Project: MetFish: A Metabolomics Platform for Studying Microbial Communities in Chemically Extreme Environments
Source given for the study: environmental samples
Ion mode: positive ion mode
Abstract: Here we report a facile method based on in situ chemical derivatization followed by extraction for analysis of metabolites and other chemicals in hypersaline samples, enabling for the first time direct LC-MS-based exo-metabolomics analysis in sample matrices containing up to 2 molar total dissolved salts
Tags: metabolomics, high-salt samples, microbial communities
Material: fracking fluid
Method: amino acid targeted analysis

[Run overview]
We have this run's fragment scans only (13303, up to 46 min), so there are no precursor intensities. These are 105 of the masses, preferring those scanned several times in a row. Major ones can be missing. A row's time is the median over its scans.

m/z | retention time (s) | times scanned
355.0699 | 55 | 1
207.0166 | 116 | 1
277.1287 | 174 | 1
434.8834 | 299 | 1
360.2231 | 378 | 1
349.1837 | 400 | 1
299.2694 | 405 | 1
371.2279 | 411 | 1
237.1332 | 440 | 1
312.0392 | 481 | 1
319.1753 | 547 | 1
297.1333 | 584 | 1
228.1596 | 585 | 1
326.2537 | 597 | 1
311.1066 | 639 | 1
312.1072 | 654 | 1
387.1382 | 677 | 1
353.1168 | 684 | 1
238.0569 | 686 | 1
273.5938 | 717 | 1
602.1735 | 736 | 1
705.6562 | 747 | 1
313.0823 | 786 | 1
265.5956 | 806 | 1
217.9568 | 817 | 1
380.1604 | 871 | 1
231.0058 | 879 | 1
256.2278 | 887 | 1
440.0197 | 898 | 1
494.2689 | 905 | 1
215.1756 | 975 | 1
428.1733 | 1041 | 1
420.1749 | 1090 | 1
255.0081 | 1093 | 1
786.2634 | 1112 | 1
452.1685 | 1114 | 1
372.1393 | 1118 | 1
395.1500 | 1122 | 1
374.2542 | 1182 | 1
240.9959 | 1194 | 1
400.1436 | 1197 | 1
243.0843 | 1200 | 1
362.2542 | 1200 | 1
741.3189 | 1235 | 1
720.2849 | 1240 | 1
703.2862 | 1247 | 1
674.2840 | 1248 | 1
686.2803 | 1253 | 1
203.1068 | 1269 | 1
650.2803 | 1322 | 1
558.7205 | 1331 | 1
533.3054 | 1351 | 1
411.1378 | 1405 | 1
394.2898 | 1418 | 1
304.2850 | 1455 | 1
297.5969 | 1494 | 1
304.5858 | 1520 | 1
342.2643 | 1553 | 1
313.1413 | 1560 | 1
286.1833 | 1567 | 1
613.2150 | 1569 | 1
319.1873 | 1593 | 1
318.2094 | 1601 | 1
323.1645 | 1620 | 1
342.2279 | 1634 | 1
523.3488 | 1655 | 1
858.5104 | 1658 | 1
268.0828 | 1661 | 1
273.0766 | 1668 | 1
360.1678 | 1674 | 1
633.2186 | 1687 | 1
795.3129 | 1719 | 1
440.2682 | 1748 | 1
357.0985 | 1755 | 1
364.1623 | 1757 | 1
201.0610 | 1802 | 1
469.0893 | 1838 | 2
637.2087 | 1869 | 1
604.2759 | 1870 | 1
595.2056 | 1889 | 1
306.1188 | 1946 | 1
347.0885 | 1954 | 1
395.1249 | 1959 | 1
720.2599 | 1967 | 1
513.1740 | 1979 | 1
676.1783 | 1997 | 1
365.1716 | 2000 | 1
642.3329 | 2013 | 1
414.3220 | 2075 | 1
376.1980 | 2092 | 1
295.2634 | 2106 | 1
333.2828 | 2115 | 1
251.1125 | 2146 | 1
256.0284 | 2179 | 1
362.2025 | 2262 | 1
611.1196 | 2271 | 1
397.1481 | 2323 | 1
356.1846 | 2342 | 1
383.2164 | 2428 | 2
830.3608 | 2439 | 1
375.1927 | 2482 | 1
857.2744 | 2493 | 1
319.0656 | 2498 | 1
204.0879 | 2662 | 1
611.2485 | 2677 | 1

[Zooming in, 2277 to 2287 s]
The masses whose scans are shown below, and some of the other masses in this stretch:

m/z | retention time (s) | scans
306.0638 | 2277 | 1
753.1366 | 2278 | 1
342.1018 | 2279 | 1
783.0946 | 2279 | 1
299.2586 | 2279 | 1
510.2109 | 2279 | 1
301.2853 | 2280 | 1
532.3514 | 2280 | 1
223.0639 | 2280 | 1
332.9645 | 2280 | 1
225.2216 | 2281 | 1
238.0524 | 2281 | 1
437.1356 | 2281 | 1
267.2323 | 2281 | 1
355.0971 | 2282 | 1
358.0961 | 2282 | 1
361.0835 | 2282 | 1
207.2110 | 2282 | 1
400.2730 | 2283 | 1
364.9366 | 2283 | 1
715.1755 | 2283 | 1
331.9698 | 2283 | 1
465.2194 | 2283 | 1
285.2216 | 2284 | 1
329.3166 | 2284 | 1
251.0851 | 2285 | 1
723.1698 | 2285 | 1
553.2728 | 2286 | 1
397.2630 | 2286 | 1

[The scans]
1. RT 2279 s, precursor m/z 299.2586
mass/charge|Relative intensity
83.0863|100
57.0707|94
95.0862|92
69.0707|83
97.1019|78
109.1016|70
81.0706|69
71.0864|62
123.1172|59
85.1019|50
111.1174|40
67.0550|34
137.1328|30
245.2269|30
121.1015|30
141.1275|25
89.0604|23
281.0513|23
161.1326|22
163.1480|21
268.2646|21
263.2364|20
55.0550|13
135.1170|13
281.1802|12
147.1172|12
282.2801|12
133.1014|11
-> C18H35O3+; most likely C18H34O3 as [M+H]+. No structure assigned.
Peaks:
245.2269 C18H29+ loss of 3 H2O
163.1480 C12H19+
161.1326 C12H17+
147.1172 C11H15+
141.1275 C9H17O+
137.1328 C10H17+
135.1170 C10H15+
133.1014 C10H13+
123.1172 C9H15+
121.1015 C9H13+
111.1174 C8H15+
109.1016 C8H13+
97.1019 C7H13+
95.0862 C7H11+
85.1019 C6H13+
83.0863 C6H11+
81.0706 C6H9+
71.0864 C5H11+
69.0707 C5H9+
67.0550 C5H7+
57.0707 C4H9+
55.0550 C4H7+

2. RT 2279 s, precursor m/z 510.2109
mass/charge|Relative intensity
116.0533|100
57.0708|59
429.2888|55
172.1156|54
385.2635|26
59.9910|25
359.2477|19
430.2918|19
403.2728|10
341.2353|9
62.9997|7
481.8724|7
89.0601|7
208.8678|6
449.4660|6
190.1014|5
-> Fragments with one fitting formula: 89.0601 C4H9O2+, 57.0708 C4H9+.

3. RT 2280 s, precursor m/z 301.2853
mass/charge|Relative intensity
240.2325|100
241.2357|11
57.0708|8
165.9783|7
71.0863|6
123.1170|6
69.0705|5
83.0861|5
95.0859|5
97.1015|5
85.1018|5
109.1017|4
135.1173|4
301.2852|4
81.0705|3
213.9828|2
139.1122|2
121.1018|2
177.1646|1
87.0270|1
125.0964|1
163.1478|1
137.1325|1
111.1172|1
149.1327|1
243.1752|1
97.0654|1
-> [M+H]+ of C17H36N2O2; a weak lead is lauramidopropyl dimethylamine oxide, CCCCCCCCCCCC(=O)NCCC[N+](C)(C)[O-] or something close to it.
Ranked candidates for C17H36N2O2 [M+H]+:
0.42 lauramidopropyl dimethylamine oxide, CCCCCCCCCCCC(=O)NCCC[N+](C)(C)[O-]
0.58 something else
Peaks:
301.2852 C17H37N2O2+ (precursor)
240.2325 C15H30NO+ loss of C2H7NO
123.1170 C9H15+
109.1017 C8H13+
97.1015 C7H13+
95.0859 C7H11+
85.1018 C6H13+
83.0861 C6H11+
71.0863 C5H11+
69.0705 C5H9+
57.0708 C4H9+

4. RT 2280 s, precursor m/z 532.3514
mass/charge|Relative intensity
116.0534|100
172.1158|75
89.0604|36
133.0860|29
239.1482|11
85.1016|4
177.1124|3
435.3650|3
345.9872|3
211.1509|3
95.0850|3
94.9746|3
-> Ion formula probably C24H54NO9S+. Another ion of the same compound would help confirm this.
Peaks:
239.1482 C14H23OS+
172.1158 C9H18NS+
133.0860 C6H13O3+
89.0604 C4H9O2+

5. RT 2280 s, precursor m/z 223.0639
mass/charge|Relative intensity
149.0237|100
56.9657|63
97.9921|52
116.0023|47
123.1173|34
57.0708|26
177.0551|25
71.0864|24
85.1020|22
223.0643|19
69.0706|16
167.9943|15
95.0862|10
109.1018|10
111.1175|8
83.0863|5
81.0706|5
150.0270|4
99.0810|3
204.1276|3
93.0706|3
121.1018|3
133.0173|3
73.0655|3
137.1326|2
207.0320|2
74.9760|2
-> Fragments with one fitting formula: 95.0862 C7H11+, 85.1020 C6H13+, 83.0863 C6H11+, 81.0706 C6H9+, 71.0864 C5H11+, 69.0706 C5H9+, 57.0708 C4H9+.

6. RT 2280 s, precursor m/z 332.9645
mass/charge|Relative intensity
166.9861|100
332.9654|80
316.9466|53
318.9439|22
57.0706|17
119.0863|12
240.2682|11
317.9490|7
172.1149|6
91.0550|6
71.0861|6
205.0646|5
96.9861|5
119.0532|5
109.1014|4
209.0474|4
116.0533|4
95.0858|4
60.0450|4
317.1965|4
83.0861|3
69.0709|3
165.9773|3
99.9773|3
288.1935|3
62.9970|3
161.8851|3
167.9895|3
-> Possibly a dimer of the ion at 166.9861. Fragments with one fitting formula: 119.0863 C9H11+, 91.0550 C7H7+, 71.0861 C5H11+, 57.0706 C4H9+.

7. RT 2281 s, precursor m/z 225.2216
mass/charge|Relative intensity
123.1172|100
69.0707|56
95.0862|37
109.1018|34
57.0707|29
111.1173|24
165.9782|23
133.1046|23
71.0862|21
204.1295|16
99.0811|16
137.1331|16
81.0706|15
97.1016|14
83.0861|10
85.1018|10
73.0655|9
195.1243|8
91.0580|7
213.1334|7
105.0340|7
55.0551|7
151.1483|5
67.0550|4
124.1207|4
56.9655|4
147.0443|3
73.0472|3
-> Ion formula C15H29O+; adduct and structure open.
Ranked candidates:
0.11 Cyclopentadecanone, O=C1CCCCCCCCCCCCCC1 as [M+H]+
0.08 15-hydroxypentadecan-2-one, CC(=O)CCCCCCCCCCCCCO as [M+H-H2O]+
0.05 13-hydroxypentadecan-2-one, CCC(O)CCCCCCCCCCC(C)=O as [M+H-H2O]+
0.76 something else
Peaks:
151.1483 C11H19+ loss of C4H10O
137.1331 C10H17+ loss of C5H12O
123.1172 C9H15+
111.1173 C8H15+
109.1018 C8H13+
99.0811 C6H11O+
97.1016 C7H13+
95.0862 C7H11+
85.1018 C6H13+
83.0861 C6H11+
81.0706 C6H9+
73.0655 C4H9O+
71.0862 C5H11+
69.0707 C5H9+
67.0550 C5H7+
57.0707 C4H9+
55.0551 C4H7+

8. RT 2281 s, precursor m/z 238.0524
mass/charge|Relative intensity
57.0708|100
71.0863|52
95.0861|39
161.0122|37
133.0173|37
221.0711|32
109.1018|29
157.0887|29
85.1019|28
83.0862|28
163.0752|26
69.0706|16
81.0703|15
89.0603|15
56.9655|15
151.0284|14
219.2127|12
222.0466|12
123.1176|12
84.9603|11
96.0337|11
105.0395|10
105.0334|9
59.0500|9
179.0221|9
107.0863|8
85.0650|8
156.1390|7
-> Fragments with one fitting formula: 107.0863 C8H11+, 95.0861 C7H11+, 85.0650 C5H9O+, 81.0703 C6H9+, 69.0706 C5H9+, 59.0500 C3H7O+, 57.0708 C4H9+.

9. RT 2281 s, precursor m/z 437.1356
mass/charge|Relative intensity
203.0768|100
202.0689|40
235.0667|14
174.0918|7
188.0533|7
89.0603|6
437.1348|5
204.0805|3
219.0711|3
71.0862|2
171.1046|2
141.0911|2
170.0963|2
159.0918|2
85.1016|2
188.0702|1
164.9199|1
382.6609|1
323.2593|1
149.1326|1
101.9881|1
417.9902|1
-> C24H25N2O2S2+; most likely C24H24N2O2S2 as [M+H]+. No structure assigned.
Ranked candidates for C24H24N2O2S2 [M+H]+:
0.15 CN(C)c1cccc2c(SS(=O)(=O)c3cccc4c(N(C)C)cccc34)cccc12 (in silico)
0.85 something else
Peaks:
437.1348 C24H25N2O2S2+ (precursor)
235.0667 C12H13NO2S+•
203.0768 C12H13NS+•
202.0689 C12H12NS+
188.0533 C11H10NS+

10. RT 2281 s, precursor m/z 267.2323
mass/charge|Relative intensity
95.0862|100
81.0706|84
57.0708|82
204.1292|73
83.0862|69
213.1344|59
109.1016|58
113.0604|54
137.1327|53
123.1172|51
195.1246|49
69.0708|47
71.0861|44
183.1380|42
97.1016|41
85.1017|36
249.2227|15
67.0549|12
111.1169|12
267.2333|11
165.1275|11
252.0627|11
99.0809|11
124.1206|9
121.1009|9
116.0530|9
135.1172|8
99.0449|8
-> C17H31O2+; most likely C17H30O2 as [M+H]+. No structure assigned.
Ranked candidates for C17H30O2 [M+H]+:
0.08 4-dodecyl-2-methyl-2H-furan-5-one, CCCCCCCCCCCCC1=CC(C)OC1=O
0.92 something else
Peaks:
267.2333 C17H31O2+ (precursor)
249.2227 C17H29O+ loss of H2O
183.1380 C11H19O2+ loss of C6H12
165.1275 C11H17O+
137.1327 C10H17+
135.1172 C10H15+
123.1172 C9H15+
121.1009 C9H13+
113.0604 C6H9O2+
111.1169 C8H15+
109.1016 C8H13+
99.0809 C6H11O+
99.0449 C5H7O2+
97.1016 C7H13+
95.0862 C7H11+
85.1017 C6H13+
83.0862 C6H11+
81.0706 C6H9+
71.0861 C5H11+
69.0708 C5H9+
67.0549 C5H7+
57.0708 C4H9+

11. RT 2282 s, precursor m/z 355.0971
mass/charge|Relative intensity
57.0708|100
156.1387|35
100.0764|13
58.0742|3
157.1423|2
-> Fragments with one fitting formula: 100.0764 C5H10NO+, 57.0708 C4H9+. Formula candidates: C15H19N2O6S+, score 0.12.

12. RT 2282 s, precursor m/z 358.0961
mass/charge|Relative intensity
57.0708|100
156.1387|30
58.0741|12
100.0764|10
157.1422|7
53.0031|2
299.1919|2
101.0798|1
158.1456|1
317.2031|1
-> Formula candidates: C15H20NO7S+, score 0.74. If C15H20NO7S+: peaks explained: 100.0764 C5H10NO+, 57.0708 C4H9+.

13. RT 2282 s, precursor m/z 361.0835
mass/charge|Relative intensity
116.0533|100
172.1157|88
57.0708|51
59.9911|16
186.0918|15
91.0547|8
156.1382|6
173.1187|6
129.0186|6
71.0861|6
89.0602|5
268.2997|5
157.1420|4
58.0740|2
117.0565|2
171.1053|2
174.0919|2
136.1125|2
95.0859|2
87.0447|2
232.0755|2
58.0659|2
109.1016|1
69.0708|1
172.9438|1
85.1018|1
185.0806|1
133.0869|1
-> C16H22N2NaS3+; most likely C16H22N2S3 as [M+Na]+. No structure assigned. Another ion of the same compound would help confirm this.
Peaks:
172.1157 C9H18NS+
116.0533 C5H10NS+
91.0547 C7H7+
71.0861 C5H11+
59.9911 CH2NS+
57.0708 C4H9+

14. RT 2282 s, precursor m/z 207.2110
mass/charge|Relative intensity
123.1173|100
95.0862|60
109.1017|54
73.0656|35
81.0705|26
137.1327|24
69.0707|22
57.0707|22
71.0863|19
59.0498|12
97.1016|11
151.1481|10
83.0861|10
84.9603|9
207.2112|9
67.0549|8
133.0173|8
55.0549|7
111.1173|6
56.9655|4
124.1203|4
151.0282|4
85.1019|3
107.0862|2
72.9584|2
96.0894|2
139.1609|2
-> Ion formula C15H27+; adduct and structure open.
Peaks:
207.2112 C15H27+ (precursor)
151.1481 C11H19+ loss of C4H8
137.1327 C10H17+ loss of C5H10
123.1173 C9H15+ loss of C6H12
111.1173 C8H15+ loss of C7H12
109.1017 C8H13+ loss of C7H14
97.1016 C7H13+
95.0862 C7H11+
83.0861 C6H11+
81.0705 C6H9+
71.0863 C5H11+
69.0707 C5H9+
67.0549 C5H7+
57.0707 C4H9+
55.0549 C4H7+

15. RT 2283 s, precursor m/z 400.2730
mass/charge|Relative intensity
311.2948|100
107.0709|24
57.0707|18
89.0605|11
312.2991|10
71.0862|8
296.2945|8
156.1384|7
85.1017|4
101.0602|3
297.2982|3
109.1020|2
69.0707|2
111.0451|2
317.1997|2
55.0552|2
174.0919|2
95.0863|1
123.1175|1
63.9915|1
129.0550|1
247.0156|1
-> Fragments with one fitting formula: 107.0709 C4H11O3+, 89.0605 C4H9O2+, 71.0862 C5H11+, 57.0707 C4H9+.

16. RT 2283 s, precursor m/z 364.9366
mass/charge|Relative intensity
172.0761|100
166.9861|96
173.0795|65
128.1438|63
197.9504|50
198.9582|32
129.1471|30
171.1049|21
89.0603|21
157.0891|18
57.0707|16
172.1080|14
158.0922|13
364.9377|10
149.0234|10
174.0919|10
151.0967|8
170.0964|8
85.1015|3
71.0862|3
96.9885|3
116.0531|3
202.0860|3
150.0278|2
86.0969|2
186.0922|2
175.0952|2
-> Fragments with one fitting formula: 128.1438 C8H18N+, 89.0603 C4H9O2+, 57.0707 C4H9+. Commonly read as 89.0603 (polyethylene glycol unit), though other structures fit.

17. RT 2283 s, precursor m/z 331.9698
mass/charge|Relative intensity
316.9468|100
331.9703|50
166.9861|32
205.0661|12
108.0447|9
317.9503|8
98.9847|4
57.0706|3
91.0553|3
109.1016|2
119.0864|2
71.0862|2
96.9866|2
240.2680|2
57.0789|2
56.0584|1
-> Fragments with one fitting formula: 108.0447 C6H6NO+. Formula candidates: C8H9NNaO8P2+, score 0.20.

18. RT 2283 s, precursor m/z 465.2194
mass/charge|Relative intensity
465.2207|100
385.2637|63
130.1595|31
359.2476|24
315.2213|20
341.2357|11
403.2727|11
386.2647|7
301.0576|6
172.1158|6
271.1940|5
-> Losses from the precursor: SO3 to 385.2637. Fragments with one fitting formula: 130.1595 C8H20N+.

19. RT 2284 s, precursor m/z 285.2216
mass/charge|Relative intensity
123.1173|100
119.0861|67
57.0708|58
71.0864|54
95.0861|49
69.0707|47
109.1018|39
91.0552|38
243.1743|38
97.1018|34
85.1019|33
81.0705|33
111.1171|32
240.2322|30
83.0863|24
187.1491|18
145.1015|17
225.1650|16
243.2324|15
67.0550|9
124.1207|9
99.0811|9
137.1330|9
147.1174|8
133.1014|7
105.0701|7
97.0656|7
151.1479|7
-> Ion formula C20H29O+; adduct and structure open.
Peaks:
225.1650 C17H21+ loss of C3H8O
187.1491 C14H19+ loss of C6H10O
151.1479 C11H19+
147.1174 C11H15+
145.1015 C11H13+
137.1330 C10H17+
133.1014 C10H13+
123.1173 C9H15+
119.0861 C9H11+
111.1171 C8H15+
109.1018 C8H13+
105.0701 C8H9+
99.0811 C6H11O+
97.1018 C7H13+
97.0656 C6H9O+
95.0861 C7H11+
91.0552 C7H7+
85.1019 C6H13+
83.0863 C6H11+
81.0705 C6H9+
71.0864 C5H11+
69.0707 C5H9+
67.0550 C5H7+
57.0708 C4H9+

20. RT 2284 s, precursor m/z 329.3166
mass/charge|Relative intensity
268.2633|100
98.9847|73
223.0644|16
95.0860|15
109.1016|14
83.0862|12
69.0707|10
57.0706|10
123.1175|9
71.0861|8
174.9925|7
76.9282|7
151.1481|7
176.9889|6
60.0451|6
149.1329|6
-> Fragments with one fitting formula: 123.1175 C9H15+, 109.1016 C8H13+, 95.0860 C7H11+, 83.0862 C6H11+, 71.0861 C5H11+, 69.0707 C5H9+, 60.0451 C2H6NO+, 57.0706 C4H9+.

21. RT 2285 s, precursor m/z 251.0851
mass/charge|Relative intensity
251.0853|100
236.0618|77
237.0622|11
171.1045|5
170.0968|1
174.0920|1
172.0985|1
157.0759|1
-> Dansylamide, CN(C)c1cccc2c(S(N)(=O)=O)cccc12 or a close isomer (C12H14N2O2S, [M+H]+).
Ranked candidates for C12H14N2O2S [M+H]+:
0.48 Dansylamide, CN(C)c1cccc2c(S(N)(=O)=O)cccc12
0.52 something else
Peaks:
251.0853 C12H15N2O2S+ (precursor)
236.0618 C11H12N2O2S+•

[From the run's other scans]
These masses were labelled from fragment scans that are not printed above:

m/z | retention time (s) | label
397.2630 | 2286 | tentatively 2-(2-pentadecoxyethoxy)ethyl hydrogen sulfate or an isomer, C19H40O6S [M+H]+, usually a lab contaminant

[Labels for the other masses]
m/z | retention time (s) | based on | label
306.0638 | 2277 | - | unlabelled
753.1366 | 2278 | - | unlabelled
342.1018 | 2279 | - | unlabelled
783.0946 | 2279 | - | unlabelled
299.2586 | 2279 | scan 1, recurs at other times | probably C18H34O3 [M+H]+ (perhaps background, or a peak's tail)
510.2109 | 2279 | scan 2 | unlabelled
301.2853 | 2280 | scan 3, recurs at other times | tentatively lauramidopropyl dimethylamine oxide or an isomer, C17H36N2O2 [M+H]+, usually a lab contaminant (perhaps background, or a peak's tail)
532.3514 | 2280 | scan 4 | tentatively C24H54NO9S+
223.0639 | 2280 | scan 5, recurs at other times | unlabelled (perhaps background, or a peak's tail)
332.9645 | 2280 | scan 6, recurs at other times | unlabelled (perhaps background, or a peak's tail)
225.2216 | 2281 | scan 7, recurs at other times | C15H29O+ (perhaps background, or a peak's tail)
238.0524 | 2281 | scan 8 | unlabelled
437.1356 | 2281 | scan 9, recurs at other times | probably C24H24N2O2S2 [M+H]+ (perhaps background, or a peak's tail)
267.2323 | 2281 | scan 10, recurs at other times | probably C17H30O2 [M+H]+ (perhaps background, or a peak's tail)
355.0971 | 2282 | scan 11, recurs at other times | unlabelled (perhaps background, or a peak's tail)
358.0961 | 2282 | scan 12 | unlabelled
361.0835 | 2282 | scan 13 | probably C16H22N2S3 [M+Na]+
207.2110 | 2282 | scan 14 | C15H27+
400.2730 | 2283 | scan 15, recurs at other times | unlabelled (perhaps background, or a peak's tail)
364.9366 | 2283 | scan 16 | unlabelled
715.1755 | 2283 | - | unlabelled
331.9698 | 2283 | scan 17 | unlabelled
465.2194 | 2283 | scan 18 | unlabelled
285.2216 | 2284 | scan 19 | C20H29O+
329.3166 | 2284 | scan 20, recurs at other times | unlabelled (perhaps background, or a peak's tail)
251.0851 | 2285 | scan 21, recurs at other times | Dansylamide or an isomer, C12H14N2O2S [M+H]+ (perhaps background, or a peak's tail)
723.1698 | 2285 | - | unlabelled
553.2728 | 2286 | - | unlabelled